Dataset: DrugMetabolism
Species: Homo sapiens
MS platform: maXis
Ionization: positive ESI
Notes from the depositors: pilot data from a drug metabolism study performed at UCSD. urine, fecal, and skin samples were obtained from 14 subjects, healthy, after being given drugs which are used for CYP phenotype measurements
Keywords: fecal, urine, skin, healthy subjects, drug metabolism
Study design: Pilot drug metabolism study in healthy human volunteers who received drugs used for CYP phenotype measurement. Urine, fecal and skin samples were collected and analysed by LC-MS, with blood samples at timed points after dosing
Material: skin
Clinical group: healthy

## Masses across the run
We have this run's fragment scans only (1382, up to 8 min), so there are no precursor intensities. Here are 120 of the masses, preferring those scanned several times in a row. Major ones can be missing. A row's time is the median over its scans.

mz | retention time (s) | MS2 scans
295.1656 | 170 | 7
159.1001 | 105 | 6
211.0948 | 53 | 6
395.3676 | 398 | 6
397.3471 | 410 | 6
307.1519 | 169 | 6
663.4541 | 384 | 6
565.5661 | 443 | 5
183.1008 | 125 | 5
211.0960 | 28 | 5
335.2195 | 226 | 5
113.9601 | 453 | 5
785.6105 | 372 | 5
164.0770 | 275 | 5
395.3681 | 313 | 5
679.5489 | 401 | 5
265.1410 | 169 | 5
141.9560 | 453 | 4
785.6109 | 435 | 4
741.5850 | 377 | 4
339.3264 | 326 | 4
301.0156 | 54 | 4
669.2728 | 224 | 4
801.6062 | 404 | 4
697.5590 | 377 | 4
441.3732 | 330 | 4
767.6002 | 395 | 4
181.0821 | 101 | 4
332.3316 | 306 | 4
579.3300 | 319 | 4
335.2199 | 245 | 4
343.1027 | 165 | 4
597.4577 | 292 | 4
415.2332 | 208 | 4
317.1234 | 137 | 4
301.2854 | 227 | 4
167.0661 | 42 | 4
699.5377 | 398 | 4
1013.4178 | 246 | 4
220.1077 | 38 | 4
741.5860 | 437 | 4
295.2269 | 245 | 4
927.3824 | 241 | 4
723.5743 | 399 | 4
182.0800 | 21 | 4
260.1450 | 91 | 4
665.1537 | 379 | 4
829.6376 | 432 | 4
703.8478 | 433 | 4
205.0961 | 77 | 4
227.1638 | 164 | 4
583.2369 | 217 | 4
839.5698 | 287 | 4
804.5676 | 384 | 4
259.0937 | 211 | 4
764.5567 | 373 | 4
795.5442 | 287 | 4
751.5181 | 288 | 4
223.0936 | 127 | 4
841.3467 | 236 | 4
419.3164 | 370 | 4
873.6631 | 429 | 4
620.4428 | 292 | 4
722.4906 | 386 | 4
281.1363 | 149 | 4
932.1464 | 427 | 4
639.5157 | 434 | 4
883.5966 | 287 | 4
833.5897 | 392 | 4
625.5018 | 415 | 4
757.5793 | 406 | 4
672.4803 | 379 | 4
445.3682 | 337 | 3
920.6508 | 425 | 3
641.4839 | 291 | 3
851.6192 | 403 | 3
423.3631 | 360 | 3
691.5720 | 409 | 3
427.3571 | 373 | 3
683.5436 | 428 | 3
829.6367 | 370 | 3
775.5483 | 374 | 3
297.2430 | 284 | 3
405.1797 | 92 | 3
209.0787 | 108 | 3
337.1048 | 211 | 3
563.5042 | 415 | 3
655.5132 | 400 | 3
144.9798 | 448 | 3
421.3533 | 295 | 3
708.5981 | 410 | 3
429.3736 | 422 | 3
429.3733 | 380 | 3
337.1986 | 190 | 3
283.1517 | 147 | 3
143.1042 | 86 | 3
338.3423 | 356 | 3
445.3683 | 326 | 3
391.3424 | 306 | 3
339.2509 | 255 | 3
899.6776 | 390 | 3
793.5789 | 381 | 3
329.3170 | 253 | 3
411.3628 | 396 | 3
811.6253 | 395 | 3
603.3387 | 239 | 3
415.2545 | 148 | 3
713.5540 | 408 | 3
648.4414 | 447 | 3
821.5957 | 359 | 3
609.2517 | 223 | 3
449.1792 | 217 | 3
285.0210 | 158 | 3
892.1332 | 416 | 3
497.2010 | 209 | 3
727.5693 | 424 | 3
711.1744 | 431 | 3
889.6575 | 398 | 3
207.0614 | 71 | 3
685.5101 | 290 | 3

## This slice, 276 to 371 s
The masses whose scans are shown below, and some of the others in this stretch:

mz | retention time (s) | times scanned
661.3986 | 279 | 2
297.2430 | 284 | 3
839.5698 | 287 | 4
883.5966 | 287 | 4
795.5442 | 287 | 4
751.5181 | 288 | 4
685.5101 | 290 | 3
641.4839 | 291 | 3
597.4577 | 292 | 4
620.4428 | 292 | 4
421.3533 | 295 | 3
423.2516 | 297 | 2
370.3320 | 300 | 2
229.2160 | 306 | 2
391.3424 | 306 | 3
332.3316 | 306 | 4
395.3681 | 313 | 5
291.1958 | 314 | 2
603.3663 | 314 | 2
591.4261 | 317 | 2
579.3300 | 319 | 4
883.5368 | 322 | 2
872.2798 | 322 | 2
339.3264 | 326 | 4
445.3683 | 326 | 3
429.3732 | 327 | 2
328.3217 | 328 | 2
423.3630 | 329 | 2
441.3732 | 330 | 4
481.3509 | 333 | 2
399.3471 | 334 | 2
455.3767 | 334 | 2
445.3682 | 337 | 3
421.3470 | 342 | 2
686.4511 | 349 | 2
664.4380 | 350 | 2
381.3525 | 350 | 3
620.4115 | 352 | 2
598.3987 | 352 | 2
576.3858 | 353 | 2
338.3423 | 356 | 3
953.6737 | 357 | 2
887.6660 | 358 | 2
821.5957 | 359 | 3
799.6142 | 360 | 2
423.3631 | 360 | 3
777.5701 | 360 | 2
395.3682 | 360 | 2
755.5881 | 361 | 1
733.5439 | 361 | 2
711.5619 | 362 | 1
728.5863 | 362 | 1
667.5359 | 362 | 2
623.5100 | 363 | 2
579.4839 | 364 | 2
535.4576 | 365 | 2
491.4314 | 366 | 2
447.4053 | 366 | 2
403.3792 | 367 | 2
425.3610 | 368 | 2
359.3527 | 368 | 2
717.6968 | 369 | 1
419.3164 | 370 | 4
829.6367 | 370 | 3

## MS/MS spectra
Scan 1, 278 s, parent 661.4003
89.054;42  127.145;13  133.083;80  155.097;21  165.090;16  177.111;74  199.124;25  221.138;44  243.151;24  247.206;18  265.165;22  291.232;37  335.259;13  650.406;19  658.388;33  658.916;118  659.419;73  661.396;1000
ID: Tentative composition C30H61O15+.

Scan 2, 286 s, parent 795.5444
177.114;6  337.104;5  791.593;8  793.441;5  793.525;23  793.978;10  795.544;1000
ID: Tentative composition C39H80NaO14+. Another ion of the same compound would help confirm this.

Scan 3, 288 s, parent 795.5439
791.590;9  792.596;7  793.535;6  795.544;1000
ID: Tentative composition C39H80NaO14+. Another ion of the same compound would help confirm this.

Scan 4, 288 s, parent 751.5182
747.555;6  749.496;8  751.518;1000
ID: Composition C37H76NaO13+; not identified further. Another ion of the same compound would help confirm this.

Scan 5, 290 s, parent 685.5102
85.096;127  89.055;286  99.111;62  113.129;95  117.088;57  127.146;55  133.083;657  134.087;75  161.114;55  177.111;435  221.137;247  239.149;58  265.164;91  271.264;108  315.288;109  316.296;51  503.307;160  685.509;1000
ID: Composition C35H73O12+; not identified further.

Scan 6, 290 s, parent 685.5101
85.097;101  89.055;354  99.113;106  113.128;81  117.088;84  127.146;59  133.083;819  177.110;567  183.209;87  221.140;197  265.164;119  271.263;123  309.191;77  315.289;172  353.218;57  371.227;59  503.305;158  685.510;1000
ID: Composition C35H73O12+; not identified further.

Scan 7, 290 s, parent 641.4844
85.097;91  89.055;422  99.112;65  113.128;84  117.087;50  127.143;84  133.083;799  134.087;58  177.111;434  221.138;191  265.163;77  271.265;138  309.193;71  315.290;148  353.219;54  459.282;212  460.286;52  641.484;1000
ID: Tentative composition C33H69O11+. A better scan would help confirm this.

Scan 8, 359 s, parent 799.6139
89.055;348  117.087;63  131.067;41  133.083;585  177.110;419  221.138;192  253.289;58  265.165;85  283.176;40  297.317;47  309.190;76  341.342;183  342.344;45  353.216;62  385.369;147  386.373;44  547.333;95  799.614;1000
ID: Tentative composition C42H87O13+.
Peaks: m/z 177.110 C8H17O4+ | m/z 221.138 C10H21O5+ | m/z 253.289 C18H37+ | m/z 265.165 C12H25O6+ | m/z 283.176 C12H27O7+ | m/z 297.317 C20H41O+ | m/z 309.190 C14H29O7+ | m/z 341.342 C22H45O2+ | m/z 353.216 C16H33O8+ | m/z 385.369 C24H49O3+ | m/z 547.333 C24H51O13+ | m/z 799.614 precursor
Possible structures for C42H86O13 [M+H]+ (probability): CCCCCCCCCCCCCCCCCCOCCOCCOCCOCCOCCOCCOCCOCCOCCOCCOCCOCCO 38% | something else 62%

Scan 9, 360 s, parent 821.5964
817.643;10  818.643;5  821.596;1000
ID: Tentative composition C42H86NaO13+. Another ion of the same compound would help confirm this.

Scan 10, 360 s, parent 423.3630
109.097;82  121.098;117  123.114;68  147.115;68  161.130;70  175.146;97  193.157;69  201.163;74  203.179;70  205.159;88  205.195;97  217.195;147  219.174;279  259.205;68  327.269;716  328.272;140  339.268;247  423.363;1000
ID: Likely formula C30H46O ([M+H]+, ion C30H47O+).
Peaks: m/z 147.115 C11H15+ | m/z 161.130 C12H17+ | m/z 175.146 C13H19+ | m/z 193.157 C13H21O+ | m/z 201.163 C15H21+ | m/z 203.179 C15H23+ | m/z 205.159 C14H21O+ | m/z 205.195 C15H25+ | m/z 217.195 C16H25+ | m/z 219.174 C15H23O+ | m/z 259.205 C18H27O+ | m/z 327.269 C23H35O+ (loss of C7H12) | m/z 339.268 C24H35O+ (loss of C6H12) | m/z 423.363 precursor

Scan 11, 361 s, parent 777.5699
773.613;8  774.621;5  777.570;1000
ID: Composition C40H82NaO12+; not identified further. Another ion of the same compound would help confirm this.

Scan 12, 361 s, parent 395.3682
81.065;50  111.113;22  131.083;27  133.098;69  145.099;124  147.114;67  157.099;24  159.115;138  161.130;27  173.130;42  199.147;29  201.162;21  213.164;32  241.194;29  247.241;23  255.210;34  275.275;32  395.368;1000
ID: Tentative composition C29H47+.

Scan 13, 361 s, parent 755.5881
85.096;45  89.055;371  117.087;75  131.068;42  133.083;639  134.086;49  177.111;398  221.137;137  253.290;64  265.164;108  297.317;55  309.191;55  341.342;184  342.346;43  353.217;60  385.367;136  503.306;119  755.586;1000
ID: Composition C40H83O12+; not identified further.
Peaks: m/z 177.111 C8H17O4+ | m/z 221.137 C10H21O5+ | m/z 253.290 C18H37+ | m/z 265.164 C12H25O6+ | m/z 297.317 C20H41O+ | m/z 309.191 C14H29O7+ | m/z 341.342 C22H45O2+ | m/z 353.217 C16H33O8+ | m/z 385.367 C24H49O3+ | m/z 503.306 C22H47O12+ | m/z 755.586 precursor

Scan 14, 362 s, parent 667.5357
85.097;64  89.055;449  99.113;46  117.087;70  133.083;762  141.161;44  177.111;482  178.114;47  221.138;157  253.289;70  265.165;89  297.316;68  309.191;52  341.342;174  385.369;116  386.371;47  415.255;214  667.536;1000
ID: Tentative composition C36H75O10+.
Peaks: m/z 141.161 C10H21+ | m/z 253.289 C18H37+ | m/z 265.165 C12H25O6+ | m/z 297.316 C20H41O+ | m/z 309.191 C14H29O7+ | m/z 341.342 C22H45O2+ | m/z 385.369 C24H49O3+ | m/z 415.255 C18H39O10+ | m/z 667.536 precursor

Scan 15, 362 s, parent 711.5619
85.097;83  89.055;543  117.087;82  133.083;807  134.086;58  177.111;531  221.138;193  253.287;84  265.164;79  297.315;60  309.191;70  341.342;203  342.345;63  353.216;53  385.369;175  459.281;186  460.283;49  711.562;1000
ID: Likely formula C38H78O11 ([M+H]+, ion C38H79O11+).

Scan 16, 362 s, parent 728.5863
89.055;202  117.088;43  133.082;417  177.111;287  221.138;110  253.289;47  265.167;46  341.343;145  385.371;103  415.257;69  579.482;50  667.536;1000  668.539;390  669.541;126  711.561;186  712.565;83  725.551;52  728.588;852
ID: Elutes with scan 15, and the two masses fit one molecule, C38H78O11, as [M+H]+ there and [M+NH4]+ here. [M+NH4]+ of C38H78O11; a weak lead is CCCCCCCCCCCCCCCCCCOCCOCCOCCOCCOCCOCCOCCOCCOCCOCCO or something close to it.
Peaks: m/z 253.289 C18H37+ | m/z 341.343 C22H45O2+ | m/z 579.482 C32H67O8+ | m/z 667.536 C36H75O10+ (loss of C2H7NO) | m/z 711.561 C38H79O11+ (loss of NH3) | m/z 728.588 precursor
Possible structures for C38H78O11 [M+NH4]+ (probability): CCCCCCCCCCCCCCCCCCOCCOCCOCCOCCOCCOCCOCCOCCOCCOCCO 38% | something else 62%

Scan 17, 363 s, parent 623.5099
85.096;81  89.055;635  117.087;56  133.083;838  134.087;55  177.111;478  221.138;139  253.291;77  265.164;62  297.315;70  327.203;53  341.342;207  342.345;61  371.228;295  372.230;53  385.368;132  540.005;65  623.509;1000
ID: Likely formula C34H70O9 ([M+H]+, ion C34H71O9+).

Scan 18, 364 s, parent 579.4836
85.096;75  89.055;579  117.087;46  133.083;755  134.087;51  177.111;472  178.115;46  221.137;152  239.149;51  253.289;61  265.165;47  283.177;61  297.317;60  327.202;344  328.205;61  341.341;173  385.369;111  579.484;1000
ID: Composition C32H67O8+; not identified further.

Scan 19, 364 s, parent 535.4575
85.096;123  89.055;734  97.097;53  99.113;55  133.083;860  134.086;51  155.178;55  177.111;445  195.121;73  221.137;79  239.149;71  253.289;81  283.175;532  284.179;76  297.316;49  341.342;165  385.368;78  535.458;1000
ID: Likely formula C30H62O7 ([M+H]+, ion C30H63O7+).

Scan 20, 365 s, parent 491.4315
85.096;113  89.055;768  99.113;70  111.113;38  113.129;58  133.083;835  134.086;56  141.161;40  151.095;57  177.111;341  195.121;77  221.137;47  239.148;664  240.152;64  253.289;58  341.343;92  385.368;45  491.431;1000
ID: Likely formula C28H58O6 ([M+H]+, ion C28H59O6+).

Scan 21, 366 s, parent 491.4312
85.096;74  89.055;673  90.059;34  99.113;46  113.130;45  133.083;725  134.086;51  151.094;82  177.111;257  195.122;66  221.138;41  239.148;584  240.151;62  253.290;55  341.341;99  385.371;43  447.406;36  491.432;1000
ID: Likely formula C28H58O6 ([M+H]+, ion C28H59O6+).

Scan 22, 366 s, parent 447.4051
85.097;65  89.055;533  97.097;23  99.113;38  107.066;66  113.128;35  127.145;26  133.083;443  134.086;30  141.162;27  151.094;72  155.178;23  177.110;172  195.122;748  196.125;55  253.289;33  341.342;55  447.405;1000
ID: Likely formula C26H54O5 ([M+H]+, ion C26H55O5+).

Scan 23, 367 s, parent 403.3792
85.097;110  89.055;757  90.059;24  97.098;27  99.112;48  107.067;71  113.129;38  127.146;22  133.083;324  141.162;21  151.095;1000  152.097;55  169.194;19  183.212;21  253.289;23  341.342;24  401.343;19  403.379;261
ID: Likely formula C24H50O4 ([M+H]+, ion C24H51O4+).

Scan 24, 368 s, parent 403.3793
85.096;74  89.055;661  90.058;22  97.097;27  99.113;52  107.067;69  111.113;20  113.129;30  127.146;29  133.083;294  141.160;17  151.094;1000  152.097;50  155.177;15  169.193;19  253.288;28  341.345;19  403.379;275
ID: Likely formula C24H50O4 ([M+H]+, ion C24H51O4+).
Peaks: m/z 151.094 C6H15O4+ | m/z 403.379 precursor
Possible structures for C24H50O4 [M+H]+ (probability): 2-[2-(2-octadecoxyethoxy)ethoxy]ethanol, CCCCCCCCCCCCCCCCCCOCCOCCOCCO 50% | something else 50%

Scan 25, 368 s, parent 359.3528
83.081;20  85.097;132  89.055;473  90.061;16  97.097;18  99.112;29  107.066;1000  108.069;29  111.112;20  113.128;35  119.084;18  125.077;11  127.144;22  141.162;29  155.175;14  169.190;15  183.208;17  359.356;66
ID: Composition C22H47O3+; not identified further. A better scan would help confirm this. Some main peaks are unassigned, so the spectrum may be mixed.

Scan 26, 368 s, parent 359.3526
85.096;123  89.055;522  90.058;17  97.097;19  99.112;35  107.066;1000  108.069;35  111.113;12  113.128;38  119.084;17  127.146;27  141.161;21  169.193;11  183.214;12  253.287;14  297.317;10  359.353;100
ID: Composition C22H47O3+; not identified further. A better scan would help confirm this. Some main peaks are unassigned, so the spectrum may be mixed.

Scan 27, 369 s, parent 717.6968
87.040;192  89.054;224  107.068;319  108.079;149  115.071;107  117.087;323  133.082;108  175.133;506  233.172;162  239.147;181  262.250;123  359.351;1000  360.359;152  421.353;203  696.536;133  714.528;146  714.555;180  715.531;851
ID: Tentative composition C44H93O6+. Another ion of the same compound would help confirm this.

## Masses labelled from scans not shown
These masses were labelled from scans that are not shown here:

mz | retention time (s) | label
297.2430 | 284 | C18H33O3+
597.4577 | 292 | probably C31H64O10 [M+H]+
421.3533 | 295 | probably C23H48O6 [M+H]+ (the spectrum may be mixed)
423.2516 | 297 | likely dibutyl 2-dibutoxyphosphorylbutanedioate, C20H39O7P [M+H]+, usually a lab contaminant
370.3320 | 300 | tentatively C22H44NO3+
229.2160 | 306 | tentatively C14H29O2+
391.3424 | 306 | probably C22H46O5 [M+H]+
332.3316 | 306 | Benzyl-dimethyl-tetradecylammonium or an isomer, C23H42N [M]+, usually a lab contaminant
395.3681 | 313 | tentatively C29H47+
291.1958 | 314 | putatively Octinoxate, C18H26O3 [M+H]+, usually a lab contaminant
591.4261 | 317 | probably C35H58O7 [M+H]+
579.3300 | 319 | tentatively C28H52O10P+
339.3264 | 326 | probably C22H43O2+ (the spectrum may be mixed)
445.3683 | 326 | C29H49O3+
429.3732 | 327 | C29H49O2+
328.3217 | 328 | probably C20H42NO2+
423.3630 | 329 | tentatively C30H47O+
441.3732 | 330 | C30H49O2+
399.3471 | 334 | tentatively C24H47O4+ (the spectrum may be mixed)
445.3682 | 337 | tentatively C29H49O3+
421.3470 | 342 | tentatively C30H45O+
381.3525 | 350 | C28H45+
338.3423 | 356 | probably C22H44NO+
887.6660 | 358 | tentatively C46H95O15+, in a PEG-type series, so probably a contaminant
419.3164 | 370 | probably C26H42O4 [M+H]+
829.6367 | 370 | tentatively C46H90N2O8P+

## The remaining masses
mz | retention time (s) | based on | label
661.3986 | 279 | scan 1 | tentatively C30H61O15+, in a PEG-type series, so probably a contaminant
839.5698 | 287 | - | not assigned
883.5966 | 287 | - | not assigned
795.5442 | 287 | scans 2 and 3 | tentatively C39H80NaO14+
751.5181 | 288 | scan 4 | probably C37H76NaO13+
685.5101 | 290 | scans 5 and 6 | probably C35H73O12+
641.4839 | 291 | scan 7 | tentatively C33H69O11+
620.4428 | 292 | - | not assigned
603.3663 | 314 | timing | probably [2M+Na]+ of the molecule that gives 291.1958 (putatively Octinoxate), usually a lab contaminant
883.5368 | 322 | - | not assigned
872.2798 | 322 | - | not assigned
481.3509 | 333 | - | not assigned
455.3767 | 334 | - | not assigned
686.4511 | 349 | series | probably a PEG-type polymer or detergent, in a series 44.026 Da apart in neutral mass
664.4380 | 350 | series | probably a PEG-type polymer or detergent, in a series 44.026 Da apart in neutral mass
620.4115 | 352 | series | probably a PEG-type polymer or detergent, in a series 44.026 Da apart in neutral mass
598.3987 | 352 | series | probably a PEG-type polymer or detergent, in a series 44.026 Da apart in neutral mass
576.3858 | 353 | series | probably a PEG-type polymer or detergent, in a series 44.026 Da apart in neutral mass
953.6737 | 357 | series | probably a PEG-type polymer or detergent, in a series 44.026 Da apart in neutral mass
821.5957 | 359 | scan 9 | tentatively C42H86NaO13+, in a PEG-type series, so probably a contaminant
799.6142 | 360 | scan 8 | tentatively C42H87O13+, in a PEG-type series, so probably a contaminant
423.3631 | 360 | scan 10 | probably C30H46O [M+H]+
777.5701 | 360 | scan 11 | probably C40H82NaO12+, in a PEG-type series, so probably a contaminant
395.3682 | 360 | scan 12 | tentatively C29H47+
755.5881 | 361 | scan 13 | C40H83O12+, in a PEG-type series, so probably a contaminant
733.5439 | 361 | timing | probably [M+Na]+ of the molecule that gives 728.5863 (C38H78O11), usually a lab contaminant
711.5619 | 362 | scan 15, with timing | probably [M+H]+ of the molecule that gives 728.5863 (C38H78O11), usually a lab contaminant
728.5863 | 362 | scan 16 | tentatively CCCCCCCCCCCCCCCCCCOCCOCCOCCOCCOCCOCCOCCOCCOCCOCCO or an isomer, C38H78O11 [M+NH4]+, usually a lab contaminant
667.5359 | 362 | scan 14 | tentatively C36H75O10+, in a PEG-type series, so probably a contaminant
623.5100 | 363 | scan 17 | probably C34H70O9 [M+H]+, in a PEG-type series, so probably a contaminant
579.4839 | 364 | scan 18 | probably C32H67O8+, in a PEG-type series, so probably a contaminant
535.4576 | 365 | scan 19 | probably C30H62O7 [M+H]+, in a PEG-type series, so probably a contaminant
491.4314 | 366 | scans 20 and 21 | probably C28H58O6 [M+H]+, in a PEG-type series, so probably a contaminant
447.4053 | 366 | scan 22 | probably C26H54O5 [M+H]+, in a PEG-type series, so probably a contaminant
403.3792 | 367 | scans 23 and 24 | probably C24H50O4 [M+H]+, in a PEG-type series, so probably a contaminant
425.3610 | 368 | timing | probably [M+Na]+ of the molecule that gives 403.3792 (C24H50O4), in a PEG-type series, so probably a contaminant
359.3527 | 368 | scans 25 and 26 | probably C22H47O3+ (the spectrum may be mixed), in a PEG-type series, so probably a contaminant
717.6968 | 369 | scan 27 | tentatively C44H93O6+

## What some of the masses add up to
- At 314 s, 2 masses probably come from one molecule, putatively Octinoxate (C18H26O3), usually a lab contaminant: 291.1958 [M+H]+ and 603.3663 [2M+Na]+.
- At 362 s, 3 masses probably come from one molecule, tentatively CCCCCCCCCCCCCCCCCCOCCOCCOCCOCCOCCOCCOCCOCCOCCOCCO or an isomer (C38H78O11), usually a lab contaminant: 728.5863 [M+NH4]+, 711.5619 [M+H]+ and 733.5439 [M+Na]+.
- At 367 s, 2 masses probably come from one molecule, C24H50O4, in a PEG-type series, so probably a contaminant: 403.3792 [M+H]+ and 425.3610 [M+Na]+.